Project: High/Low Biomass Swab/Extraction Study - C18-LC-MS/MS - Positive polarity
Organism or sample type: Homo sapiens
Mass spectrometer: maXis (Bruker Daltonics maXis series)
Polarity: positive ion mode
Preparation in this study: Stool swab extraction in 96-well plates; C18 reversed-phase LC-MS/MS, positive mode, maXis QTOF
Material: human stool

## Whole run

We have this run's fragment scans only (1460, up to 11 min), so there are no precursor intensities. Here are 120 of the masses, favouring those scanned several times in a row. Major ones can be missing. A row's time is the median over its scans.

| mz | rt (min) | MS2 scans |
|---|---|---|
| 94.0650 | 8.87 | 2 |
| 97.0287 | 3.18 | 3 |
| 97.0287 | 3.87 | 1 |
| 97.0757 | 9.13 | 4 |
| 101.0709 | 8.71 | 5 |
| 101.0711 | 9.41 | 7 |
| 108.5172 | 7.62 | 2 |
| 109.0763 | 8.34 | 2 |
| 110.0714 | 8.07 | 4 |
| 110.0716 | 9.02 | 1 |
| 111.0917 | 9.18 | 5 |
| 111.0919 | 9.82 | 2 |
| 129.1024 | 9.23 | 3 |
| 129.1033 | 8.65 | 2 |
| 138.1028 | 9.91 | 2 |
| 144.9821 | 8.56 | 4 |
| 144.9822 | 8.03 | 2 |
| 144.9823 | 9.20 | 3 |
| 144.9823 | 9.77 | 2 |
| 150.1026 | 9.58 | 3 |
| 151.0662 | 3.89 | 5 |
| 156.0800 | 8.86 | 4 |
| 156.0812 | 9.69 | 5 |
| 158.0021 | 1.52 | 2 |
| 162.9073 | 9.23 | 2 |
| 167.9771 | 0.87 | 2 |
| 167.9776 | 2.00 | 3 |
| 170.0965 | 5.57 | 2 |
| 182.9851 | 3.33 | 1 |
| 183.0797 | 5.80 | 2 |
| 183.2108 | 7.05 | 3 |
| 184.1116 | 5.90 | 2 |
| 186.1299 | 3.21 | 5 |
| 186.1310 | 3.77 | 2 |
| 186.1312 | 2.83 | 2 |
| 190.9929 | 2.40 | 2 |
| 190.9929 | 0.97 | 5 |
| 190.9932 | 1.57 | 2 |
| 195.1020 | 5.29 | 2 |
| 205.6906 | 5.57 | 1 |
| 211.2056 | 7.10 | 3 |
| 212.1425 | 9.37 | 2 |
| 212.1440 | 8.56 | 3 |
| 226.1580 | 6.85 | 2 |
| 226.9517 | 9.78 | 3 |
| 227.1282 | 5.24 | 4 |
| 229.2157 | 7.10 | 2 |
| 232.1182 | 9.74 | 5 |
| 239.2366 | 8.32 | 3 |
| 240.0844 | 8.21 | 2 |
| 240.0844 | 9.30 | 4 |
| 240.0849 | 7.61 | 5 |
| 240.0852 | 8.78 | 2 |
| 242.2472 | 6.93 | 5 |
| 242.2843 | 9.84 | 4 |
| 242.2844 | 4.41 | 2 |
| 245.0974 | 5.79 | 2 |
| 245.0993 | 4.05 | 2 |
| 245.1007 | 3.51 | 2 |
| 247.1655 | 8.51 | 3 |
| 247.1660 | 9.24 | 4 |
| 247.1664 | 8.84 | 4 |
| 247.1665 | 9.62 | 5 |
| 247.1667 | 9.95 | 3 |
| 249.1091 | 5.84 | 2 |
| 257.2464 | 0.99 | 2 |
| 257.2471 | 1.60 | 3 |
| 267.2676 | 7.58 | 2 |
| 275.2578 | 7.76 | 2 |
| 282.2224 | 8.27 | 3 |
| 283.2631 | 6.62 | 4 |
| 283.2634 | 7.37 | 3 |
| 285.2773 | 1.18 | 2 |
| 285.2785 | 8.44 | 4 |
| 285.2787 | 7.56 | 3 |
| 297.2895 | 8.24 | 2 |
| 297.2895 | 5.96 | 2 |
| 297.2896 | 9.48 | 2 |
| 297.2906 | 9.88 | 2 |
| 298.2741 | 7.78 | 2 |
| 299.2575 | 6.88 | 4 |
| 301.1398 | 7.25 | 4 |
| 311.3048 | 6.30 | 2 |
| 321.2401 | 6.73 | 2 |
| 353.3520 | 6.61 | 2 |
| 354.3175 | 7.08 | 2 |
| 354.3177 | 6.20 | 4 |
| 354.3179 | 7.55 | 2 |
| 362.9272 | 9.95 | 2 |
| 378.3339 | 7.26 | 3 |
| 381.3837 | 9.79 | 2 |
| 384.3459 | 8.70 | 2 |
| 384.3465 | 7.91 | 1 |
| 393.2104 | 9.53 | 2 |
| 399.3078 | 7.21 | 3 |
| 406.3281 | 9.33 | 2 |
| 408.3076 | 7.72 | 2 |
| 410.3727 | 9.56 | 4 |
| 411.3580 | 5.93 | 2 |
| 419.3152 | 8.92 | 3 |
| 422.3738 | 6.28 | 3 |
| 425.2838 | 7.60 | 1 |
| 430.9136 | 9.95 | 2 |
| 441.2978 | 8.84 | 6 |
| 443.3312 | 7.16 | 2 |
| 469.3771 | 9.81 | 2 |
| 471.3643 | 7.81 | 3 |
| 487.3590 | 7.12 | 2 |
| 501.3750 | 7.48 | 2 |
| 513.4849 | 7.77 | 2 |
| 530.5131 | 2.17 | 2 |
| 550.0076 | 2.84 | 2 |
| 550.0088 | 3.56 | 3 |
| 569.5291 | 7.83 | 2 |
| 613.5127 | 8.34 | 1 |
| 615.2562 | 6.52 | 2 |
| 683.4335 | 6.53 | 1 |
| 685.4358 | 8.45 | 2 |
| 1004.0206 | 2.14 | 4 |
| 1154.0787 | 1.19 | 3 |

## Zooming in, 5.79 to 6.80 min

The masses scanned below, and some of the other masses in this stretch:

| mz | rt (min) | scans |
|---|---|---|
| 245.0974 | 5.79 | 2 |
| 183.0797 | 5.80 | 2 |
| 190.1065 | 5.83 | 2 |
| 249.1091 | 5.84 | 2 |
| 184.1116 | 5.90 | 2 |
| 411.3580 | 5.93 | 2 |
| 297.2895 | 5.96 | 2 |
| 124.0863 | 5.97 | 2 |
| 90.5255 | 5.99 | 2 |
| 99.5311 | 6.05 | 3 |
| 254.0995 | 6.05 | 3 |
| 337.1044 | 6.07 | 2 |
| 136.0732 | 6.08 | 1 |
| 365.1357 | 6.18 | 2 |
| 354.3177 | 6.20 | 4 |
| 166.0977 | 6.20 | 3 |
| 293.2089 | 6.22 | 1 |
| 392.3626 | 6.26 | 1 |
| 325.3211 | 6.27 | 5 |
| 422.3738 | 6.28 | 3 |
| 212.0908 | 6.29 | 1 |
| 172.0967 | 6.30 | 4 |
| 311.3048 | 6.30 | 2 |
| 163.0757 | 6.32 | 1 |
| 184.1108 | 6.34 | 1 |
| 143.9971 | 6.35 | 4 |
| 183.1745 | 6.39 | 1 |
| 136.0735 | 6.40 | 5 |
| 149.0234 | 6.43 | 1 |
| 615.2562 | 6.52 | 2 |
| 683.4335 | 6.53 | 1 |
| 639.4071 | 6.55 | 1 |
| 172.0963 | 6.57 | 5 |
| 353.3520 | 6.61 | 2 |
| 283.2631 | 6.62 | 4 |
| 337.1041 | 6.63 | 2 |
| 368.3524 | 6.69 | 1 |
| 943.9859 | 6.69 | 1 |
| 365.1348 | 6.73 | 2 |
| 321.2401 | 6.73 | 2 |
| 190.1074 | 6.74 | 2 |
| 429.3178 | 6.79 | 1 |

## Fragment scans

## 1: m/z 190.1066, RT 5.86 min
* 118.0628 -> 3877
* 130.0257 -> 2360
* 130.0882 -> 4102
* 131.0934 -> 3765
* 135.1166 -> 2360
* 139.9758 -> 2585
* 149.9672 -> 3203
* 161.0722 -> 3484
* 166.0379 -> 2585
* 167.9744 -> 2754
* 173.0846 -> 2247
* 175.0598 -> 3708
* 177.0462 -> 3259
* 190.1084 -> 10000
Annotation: Ion formula probably C8H16NO4+. A better scan would help confirm this. Much of the strong signal is not assigned to this ion.

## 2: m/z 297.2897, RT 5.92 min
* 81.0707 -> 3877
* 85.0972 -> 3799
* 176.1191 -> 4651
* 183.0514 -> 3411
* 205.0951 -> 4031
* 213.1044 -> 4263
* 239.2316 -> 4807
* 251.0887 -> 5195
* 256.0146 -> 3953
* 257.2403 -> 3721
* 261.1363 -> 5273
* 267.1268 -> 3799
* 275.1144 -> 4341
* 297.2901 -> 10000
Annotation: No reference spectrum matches. Formula: undetermined. Low-mass fragments fit 81.0707 C6H9+.

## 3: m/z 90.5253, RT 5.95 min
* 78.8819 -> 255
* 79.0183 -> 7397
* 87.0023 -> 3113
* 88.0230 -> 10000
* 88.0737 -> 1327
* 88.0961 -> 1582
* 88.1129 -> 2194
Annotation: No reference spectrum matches. Formula: undetermined.

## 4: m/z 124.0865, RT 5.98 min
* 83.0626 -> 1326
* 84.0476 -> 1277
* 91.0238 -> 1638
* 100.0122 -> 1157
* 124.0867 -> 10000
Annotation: Ion formula probably C6H10N3+. A better scan would help confirm this.

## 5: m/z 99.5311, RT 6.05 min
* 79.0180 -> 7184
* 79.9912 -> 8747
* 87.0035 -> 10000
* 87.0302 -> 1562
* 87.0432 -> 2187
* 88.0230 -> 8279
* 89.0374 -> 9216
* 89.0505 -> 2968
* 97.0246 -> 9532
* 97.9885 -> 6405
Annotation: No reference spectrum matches. Formula: undetermined.

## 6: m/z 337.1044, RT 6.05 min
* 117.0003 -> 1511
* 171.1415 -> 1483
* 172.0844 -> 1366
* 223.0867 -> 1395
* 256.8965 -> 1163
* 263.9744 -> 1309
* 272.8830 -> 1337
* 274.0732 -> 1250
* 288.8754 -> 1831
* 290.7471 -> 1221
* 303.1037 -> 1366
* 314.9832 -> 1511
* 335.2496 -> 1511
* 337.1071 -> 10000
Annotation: Ion formula probably C18H18NaO5+. This ion alone may not settle the call.

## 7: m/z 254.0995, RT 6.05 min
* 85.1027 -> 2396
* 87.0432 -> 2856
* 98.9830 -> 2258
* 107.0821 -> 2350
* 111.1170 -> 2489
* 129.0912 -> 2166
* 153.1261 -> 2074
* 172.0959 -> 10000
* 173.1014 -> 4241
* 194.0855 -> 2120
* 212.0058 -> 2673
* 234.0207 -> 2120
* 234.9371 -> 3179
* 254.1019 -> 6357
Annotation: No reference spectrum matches. Formula: undetermined. Low-mass fragments fit 87.0432 C4H7O2+, 85.1027 C6H13+.

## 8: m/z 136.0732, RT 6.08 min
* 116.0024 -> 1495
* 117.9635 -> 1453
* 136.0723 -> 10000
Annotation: Ion formula probably C6H11NNaO+. This ion alone may not settle the call.

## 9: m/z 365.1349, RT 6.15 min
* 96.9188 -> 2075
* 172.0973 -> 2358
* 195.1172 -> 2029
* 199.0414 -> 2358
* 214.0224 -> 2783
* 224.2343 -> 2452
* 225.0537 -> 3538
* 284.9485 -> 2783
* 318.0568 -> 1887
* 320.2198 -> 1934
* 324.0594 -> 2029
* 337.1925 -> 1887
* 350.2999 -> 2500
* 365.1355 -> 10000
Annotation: Ion formula probably C20H22NaO5+. This ion alone may not settle the call. Much of the strong signal is not assigned to this ion.

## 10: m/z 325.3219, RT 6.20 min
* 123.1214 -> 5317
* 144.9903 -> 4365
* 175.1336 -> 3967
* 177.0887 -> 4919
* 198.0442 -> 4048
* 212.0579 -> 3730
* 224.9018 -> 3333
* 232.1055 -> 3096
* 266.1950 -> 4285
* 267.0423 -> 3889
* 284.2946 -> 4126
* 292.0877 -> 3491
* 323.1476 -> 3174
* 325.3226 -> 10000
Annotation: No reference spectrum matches. Formula: undetermined.

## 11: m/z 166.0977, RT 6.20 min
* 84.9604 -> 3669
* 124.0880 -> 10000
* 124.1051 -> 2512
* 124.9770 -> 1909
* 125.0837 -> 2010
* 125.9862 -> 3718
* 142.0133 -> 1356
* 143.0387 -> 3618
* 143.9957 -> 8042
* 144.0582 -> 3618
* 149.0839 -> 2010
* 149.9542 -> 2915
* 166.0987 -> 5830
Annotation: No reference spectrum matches. Formula: undetermined. Neutral losses: C2H2O to 124.0880.

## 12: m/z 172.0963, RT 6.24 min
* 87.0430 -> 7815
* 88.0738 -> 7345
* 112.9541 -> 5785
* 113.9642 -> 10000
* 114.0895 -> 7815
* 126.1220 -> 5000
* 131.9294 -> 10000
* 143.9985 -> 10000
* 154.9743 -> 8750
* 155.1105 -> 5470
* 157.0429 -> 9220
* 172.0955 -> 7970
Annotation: Ion formula probably C8H14NO3+. A better scan would help confirm this. Much of the strong signal is not assigned to this ion.

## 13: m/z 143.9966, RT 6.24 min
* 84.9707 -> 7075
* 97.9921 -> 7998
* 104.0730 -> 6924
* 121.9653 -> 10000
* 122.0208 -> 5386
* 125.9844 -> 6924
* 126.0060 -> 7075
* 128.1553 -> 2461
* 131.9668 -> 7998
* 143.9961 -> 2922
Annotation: Likely inorganic or metal-containing ion. A better scan would help confirm this.

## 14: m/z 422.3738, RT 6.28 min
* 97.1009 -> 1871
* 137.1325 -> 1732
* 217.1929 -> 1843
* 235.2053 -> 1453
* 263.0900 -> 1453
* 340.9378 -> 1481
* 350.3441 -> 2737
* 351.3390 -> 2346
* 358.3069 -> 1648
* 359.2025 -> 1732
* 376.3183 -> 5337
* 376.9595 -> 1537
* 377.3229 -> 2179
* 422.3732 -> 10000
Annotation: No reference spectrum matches. Ranked ion formulas (unconfirmed): C25H48N3O2+, score 0.12. Low-mass fragments fit 97.1009 C7H13+.

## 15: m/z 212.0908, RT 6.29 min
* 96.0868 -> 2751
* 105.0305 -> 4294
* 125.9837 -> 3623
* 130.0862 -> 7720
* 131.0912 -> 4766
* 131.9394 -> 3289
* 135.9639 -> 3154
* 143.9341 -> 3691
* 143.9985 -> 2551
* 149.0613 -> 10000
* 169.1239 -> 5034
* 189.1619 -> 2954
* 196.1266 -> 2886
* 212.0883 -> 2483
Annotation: Ion formula probably C8H15NNaO4+. This ion alone may not settle the call. Much of the strong signal is not assigned to this ion.

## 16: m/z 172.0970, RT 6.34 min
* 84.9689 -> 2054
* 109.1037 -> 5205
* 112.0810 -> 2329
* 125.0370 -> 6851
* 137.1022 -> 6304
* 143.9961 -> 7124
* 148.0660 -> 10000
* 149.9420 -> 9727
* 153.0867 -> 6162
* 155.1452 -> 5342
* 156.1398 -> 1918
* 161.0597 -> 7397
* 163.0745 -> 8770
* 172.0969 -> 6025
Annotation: Ion formula probably C8H14NO3+. This ion alone may not settle the call. Much of the strong signal is not assigned to this ion.

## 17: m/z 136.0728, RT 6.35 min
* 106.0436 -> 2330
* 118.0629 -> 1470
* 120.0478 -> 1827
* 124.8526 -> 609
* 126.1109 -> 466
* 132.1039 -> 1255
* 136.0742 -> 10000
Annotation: Ion formula probably C6H11NNaO+. A better scan would help confirm this.

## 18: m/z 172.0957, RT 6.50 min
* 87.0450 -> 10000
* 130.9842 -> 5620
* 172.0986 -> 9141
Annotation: Ion formula probably C8H14NO3+. A better scan would help confirm this.

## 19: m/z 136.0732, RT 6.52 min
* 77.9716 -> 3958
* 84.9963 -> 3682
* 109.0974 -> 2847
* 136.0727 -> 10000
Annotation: Ion formula probably C6H11NNaO+. A better scan would help confirm this. Much of the strong signal is not assigned to this ion.

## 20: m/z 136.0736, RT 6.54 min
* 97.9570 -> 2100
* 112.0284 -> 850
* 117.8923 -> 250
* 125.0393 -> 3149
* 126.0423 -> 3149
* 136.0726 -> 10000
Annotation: Ion formula probably C6H11NNaO+. A better scan would help confirm this.

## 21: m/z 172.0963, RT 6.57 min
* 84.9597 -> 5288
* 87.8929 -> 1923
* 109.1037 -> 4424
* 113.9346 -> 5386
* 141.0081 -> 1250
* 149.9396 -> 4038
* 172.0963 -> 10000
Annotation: Ion formula probably C8H14NO3+. A better scan would help confirm this.

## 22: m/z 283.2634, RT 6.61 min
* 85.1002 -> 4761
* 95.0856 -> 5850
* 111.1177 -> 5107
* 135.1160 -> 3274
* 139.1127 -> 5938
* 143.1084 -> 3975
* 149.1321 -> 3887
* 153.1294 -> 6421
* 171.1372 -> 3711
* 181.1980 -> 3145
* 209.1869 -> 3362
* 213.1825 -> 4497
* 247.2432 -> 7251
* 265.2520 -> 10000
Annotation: Fragments: 265.2520 C18H33O+, 247.2432 C18H31+, 139.1127 C9H15O+, 95.0856 C7H11+. Composition C18H35O2+; not identified further. Much of the strong signal is not assigned to this ion.

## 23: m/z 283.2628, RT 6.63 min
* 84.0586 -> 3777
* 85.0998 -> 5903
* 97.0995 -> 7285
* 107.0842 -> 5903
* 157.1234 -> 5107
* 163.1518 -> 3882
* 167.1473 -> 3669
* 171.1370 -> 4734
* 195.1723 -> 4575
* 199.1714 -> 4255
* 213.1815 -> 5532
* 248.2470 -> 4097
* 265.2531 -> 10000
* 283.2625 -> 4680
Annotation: Assigned product ions: 265.2531 C18H33O+, 107.0842 C8H11+, 85.0998 C6H13+. Composition C18H35O2+; not identified further. Much of the strong signal is not assigned to this ion.

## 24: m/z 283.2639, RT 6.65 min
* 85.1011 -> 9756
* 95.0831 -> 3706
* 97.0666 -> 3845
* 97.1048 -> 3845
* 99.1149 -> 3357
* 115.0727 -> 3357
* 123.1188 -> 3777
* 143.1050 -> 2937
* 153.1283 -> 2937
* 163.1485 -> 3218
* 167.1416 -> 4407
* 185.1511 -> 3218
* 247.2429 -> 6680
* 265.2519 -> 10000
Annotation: Fragment formulas: 265.2519 C18H33O+, 247.2429 C18H31+, 85.1011 C6H13+. Composition C18H35O2+; not identified further. Much of the strong signal is not assigned to this ion.

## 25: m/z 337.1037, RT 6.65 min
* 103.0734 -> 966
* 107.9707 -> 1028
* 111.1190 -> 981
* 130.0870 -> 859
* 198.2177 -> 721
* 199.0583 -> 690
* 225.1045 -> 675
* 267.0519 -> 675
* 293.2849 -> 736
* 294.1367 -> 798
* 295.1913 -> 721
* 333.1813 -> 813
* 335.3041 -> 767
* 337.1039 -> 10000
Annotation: Ion formula probably C18H18NaO5+. This ion alone may not settle the call.

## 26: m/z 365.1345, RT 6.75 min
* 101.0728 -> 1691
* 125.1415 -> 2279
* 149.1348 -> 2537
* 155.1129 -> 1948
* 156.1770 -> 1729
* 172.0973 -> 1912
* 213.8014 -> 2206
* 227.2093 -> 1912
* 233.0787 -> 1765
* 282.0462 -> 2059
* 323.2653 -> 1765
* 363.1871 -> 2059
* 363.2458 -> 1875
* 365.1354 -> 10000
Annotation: Composition C20H22NaO5+; not identified further. This ion alone may not settle the call. Much of the strong signal is not assigned to this ion.

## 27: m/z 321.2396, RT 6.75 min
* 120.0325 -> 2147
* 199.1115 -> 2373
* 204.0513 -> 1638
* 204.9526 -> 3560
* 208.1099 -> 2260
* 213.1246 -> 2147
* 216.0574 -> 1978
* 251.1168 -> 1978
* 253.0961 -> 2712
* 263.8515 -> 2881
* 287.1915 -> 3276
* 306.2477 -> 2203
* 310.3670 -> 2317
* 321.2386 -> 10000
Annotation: Ion formula probably C18H34NaO3+. This ion alone may not settle the call. Much of the strong signal is not assigned to this ion.

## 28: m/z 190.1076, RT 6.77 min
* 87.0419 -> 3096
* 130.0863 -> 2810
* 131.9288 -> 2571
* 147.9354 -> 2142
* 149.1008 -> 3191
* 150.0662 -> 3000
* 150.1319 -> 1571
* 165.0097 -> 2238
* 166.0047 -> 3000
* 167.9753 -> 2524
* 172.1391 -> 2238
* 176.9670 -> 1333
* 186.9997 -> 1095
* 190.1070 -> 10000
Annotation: Ion formula probably C8H16NO4+. A better scan would help confirm this. Much of the strong signal is not assigned to this ion.

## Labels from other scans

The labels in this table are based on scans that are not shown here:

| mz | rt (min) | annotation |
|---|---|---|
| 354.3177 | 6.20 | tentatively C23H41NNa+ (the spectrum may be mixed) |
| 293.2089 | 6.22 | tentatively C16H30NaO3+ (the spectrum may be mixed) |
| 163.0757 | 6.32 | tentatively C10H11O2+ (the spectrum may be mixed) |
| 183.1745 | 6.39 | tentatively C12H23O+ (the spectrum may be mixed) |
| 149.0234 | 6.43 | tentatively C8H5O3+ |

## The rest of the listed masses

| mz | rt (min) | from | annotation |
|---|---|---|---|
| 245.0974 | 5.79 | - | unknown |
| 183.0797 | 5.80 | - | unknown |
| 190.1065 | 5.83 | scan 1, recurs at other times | tentatively C8H16NO4+ (the spectrum may be mixed) (perhaps background, or a peak's tail) |
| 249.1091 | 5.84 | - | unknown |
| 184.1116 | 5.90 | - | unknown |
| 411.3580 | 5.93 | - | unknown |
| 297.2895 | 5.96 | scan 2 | unknown |
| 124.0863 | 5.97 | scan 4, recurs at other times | tentatively C6H10N3+ (perhaps background, or a peak's tail) |
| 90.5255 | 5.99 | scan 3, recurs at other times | unknown (perhaps background, or a peak's tail) |
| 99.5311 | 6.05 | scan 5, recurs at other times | unknown (perhaps background, or a peak's tail) |
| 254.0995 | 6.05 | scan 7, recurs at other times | unknown (perhaps background, or a peak's tail) |
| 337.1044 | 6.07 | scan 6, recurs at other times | tentatively C18H18NaO5+ (perhaps background, or a peak's tail) |
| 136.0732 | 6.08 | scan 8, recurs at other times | tentatively C6H11NNaO+ (perhaps background, or a peak's tail) |
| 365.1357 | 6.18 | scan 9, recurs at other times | tentatively C20H22NaO5+ (the spectrum may be mixed) (perhaps background, or a peak's tail) |
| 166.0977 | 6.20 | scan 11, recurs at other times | unknown (perhaps background, or a peak's tail) |
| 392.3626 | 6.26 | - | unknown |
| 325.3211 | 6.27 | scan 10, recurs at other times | unknown (perhaps background, or a peak's tail) |
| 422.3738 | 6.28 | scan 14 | unknown |
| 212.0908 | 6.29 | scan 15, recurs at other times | tentatively C8H15NNaO4+ (the spectrum may be mixed) (perhaps background, or a peak's tail) |
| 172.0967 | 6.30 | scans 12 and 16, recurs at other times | tentatively C8H14NO3+ (the spectrum may be mixed) (perhaps background, or a peak's tail) |
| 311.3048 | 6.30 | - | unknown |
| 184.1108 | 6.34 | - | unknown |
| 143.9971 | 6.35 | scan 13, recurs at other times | probably an inorganic or metal-containing ion (perhaps background, or a peak's tail) |
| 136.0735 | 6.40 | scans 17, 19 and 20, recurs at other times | tentatively C6H11NNaO+ (perhaps background, or a peak's tail) |
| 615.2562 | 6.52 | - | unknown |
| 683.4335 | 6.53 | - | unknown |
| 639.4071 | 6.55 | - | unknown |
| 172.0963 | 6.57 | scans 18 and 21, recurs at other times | tentatively C8H14NO3+ (perhaps background, or a peak's tail) |
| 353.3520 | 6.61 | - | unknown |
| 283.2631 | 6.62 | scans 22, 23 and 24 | probably C18H35O2+ (the spectrum may be mixed) |
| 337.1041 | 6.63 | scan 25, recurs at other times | tentatively C18H18NaO5+ (perhaps background, or a peak's tail) |
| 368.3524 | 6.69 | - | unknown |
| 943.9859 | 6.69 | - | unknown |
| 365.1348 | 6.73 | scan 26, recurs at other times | probably C20H22NaO5+ (the spectrum may be mixed) (perhaps background, or a peak's tail) |
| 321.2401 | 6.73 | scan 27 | tentatively C18H34NaO3+ (the spectrum may be mixed) |
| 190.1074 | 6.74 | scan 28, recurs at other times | tentatively C8H16NO4+ (the spectrum may be mixed) (perhaps background, or a peak's tail) |
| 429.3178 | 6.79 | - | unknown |